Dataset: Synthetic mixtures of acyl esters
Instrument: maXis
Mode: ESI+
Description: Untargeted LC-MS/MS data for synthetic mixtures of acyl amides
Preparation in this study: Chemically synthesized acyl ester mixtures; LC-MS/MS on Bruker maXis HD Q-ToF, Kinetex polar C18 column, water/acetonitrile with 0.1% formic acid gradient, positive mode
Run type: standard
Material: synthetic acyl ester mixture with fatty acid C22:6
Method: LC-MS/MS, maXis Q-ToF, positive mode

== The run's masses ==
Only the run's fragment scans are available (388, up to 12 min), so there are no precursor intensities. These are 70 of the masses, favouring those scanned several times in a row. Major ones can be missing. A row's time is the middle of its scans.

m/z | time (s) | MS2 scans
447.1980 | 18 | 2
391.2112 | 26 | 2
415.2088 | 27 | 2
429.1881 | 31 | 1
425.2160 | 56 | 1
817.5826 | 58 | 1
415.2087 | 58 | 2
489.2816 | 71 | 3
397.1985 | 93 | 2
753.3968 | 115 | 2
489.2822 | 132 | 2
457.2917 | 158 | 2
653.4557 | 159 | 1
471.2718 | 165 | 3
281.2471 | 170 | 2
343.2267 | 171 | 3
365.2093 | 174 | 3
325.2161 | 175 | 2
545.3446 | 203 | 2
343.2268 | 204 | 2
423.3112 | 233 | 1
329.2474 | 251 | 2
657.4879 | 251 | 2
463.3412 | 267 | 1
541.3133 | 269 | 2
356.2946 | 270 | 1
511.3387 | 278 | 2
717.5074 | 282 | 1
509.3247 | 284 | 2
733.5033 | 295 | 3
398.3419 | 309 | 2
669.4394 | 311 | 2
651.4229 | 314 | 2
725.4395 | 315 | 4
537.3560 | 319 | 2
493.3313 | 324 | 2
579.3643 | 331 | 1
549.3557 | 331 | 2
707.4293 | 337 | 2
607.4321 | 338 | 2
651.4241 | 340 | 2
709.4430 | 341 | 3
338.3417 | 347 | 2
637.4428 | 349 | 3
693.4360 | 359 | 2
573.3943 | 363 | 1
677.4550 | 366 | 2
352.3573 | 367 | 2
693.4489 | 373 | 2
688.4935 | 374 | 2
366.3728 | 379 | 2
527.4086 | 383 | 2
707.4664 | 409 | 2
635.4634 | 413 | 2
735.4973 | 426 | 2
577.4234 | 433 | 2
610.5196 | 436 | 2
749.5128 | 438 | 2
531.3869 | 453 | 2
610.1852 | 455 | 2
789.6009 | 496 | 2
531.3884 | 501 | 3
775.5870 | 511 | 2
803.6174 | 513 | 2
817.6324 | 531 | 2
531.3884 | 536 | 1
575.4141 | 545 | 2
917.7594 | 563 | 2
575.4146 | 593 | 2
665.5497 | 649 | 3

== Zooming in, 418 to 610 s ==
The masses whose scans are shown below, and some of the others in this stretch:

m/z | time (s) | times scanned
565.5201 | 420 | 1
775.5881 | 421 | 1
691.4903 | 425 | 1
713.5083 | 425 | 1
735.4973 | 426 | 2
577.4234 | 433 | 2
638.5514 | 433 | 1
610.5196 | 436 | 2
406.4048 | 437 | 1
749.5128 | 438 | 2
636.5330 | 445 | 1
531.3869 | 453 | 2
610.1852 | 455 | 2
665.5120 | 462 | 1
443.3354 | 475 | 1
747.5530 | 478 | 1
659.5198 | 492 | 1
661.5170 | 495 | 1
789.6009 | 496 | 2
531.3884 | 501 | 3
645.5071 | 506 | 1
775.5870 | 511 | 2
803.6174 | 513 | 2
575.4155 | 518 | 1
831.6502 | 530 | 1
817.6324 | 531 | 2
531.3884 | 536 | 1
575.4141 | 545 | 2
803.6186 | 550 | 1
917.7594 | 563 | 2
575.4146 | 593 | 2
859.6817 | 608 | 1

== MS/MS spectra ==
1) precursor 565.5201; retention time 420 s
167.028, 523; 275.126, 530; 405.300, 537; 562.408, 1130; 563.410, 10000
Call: Ion formula C36H69O4+; adduct and structure open. Another ion of the same compound would help confirm this. Some main peaks are unassigned, so the spectrum may be mixed.

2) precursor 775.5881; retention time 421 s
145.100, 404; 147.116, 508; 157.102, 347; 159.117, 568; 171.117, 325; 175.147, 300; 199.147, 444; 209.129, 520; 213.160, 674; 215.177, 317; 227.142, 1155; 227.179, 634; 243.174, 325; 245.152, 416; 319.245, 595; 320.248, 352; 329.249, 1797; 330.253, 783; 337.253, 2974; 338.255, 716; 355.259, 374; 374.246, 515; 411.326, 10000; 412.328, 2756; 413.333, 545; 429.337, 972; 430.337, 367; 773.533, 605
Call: Ion formula probably C50H79O6+. (p = 0.90).
Annotated peaks: 147.116 C11H15+; 159.117 C12H15+; 199.147 C15H19+; 227.142 C16H19O+; 227.179 C17H23+; 245.152 C16H21O2+; 337.253 C24H33O+; 411.326 C28H43O2+

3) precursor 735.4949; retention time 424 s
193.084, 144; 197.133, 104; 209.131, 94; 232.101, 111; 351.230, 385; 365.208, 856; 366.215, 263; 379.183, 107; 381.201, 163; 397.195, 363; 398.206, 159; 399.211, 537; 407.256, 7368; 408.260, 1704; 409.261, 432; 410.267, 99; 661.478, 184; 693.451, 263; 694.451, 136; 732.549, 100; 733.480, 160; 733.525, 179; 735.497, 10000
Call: Ranked ion formulas (unconfirmed): C44H67N2O7+ 0.10. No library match.

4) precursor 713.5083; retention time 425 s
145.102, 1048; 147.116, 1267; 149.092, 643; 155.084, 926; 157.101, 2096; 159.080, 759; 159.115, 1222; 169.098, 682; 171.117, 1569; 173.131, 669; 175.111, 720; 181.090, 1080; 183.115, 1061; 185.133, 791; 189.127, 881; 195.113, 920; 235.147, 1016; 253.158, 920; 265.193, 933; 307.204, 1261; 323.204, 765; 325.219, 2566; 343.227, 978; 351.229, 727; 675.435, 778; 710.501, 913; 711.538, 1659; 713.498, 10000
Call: By mass alone: 173.131 C13H17+, 147.116 C11H15+. No formula scored well. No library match.

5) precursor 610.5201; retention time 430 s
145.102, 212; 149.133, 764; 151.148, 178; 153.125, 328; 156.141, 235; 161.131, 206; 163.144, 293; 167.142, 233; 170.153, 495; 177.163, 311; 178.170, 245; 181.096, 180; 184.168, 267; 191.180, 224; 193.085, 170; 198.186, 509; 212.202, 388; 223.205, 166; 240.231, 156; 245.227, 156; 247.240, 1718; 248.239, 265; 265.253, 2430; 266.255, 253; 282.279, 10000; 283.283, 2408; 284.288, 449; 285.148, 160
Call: Ion formula probably C40H68NO3+. (p = 0.59).
Annotated peaks: 149.133 C11H17+; 170.153 C10H20NO+; 247.240 C18H31+; 282.279 C18H36NO+

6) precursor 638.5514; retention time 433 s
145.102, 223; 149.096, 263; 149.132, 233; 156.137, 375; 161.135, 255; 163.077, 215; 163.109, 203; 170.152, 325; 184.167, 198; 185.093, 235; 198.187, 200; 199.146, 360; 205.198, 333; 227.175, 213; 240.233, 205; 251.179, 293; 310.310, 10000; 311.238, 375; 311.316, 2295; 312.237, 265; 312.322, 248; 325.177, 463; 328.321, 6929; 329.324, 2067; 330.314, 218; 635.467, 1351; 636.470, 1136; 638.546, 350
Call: Tentatively the lipid Cer 42:7;O2 (C42H71NO3, [M+H]+). (p = 0.58).
Annotated peaks: 310.310 C20H40NO+; 325.177 C21H25O3+; 328.321 C20H42NO2+; 638.546 precursor

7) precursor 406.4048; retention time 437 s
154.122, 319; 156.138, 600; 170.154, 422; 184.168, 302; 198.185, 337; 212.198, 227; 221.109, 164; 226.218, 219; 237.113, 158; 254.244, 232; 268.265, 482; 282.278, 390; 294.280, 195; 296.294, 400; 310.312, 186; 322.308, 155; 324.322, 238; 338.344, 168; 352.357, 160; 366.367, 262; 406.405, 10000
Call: Tentatively N-nonyloctadeca-9,12-dienamide, CCCCCC=CCC=CCCCCCCCC(=O)NCCCCCCCCC or a related isomer (C27H51NO, [M+H]+). (p = 0.51).
Candidates for C27H51NO [M+H]+, with the chance of each: N-nonyloctadeca-9,12-dienamide, CCCCCC=CCC=CCCCCCCCC(=O)NCCCCCCCCC: 0.34; amyl amine-C22:2, CCCCCC=CCC=CCCCCCCCCCCCC(=O)NCCCCC: 0.27; not listed: 0.39
Annotated peaks: 154.122 C9H16NO+; 156.138 C9H18NO+; 170.154 C10H20NO+; 184.168 C11H22NO+; 198.185 C12H24NO+; 282.278 C18H36NO+; 296.294 C19H38NO+; 322.308 C21H40NO+ (loss of C6H12); 352.357 C23H46NO+ (loss of C4H6); 406.405 precursor

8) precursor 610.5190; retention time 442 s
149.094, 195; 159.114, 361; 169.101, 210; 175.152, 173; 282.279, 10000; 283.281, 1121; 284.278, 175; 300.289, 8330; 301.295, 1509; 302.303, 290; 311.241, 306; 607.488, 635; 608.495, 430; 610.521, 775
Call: Ion formula probably C40H68NO3+. (p = 0.79).
Annotated peaks: 282.279 C18H36NO+; 300.289 C18H38NO2+; 610.521 precursor

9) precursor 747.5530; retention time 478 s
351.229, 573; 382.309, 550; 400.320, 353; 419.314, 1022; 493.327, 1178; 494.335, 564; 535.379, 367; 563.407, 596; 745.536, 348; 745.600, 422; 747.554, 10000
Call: Ion formula probably C46H76NaO6+. (p = 0.51).
Annotated peaks: 419.314 C26H43O4+; 747.554 precursor

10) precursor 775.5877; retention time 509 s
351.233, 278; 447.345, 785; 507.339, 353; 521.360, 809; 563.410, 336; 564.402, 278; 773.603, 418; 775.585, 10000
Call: Ion formula probably C50H79O6+.

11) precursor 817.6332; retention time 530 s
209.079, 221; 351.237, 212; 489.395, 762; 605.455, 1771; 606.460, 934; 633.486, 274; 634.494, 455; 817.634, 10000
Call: Ion formula probably C53H85O6+.
Annotated peaks: 605.455 C40H61O4+; 606.460 C40H62O4+•; 633.486 C42H65O4+; 634.494 C42H66O4+•; 817.634 precursor

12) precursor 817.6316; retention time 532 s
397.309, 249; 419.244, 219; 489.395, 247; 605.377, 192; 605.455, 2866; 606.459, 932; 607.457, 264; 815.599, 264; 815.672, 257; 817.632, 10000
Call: Ion formula probably C51H86NaO6+. (p = 0.57).
Annotated peaks: 397.309 C27H41O2+; 605.377 C36H54NaO6+; 605.455 C40H61O4+; 817.632 precursor

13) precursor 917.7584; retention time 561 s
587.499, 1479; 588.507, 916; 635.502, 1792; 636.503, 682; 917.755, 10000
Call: C60H101O6+; most likely C60H100O6 as [M+H]+. No structure assigned. (p = 0.81).
Annotated peaks: 587.499 C38H67O4+; 588.507 C38H68O4+•; 635.502 C42H67O4+; 917.755 precursor

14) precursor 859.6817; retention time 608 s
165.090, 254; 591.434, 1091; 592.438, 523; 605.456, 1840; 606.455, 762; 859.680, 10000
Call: Ion formula probably C56H91O6+.

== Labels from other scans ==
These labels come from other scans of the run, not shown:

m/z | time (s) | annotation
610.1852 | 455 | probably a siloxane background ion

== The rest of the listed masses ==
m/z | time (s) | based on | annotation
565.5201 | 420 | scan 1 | probably C36H69O4+ (the spectrum may be mixed)
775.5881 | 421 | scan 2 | tentatively C50H79O6+
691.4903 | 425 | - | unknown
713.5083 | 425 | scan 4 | unknown
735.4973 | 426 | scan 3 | unknown
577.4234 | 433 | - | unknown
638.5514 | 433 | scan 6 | tentatively Cer 42:7;O2, C42H71NO3 [M+H]+
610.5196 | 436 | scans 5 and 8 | tentatively C40H68NO3+
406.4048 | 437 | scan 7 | tentatively N-nonyloctadeca-9,12-dienamide or an isomer, C27H51NO [M+H]+
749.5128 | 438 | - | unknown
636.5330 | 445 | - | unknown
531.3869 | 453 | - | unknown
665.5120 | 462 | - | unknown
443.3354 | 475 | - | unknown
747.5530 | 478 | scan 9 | tentatively C46H76NaO6+
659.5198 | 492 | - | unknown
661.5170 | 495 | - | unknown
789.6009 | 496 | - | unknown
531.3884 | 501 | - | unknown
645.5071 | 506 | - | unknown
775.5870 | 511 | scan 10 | tentatively C50H79O6+
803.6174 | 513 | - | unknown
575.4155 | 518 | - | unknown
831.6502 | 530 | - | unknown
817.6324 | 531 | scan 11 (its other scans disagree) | tentatively C53H85O6+
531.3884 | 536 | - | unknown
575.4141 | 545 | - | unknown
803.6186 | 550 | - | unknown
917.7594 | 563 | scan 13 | probably C60H100O6 [M+H]+
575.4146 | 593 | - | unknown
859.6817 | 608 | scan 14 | tentatively C56H91O6+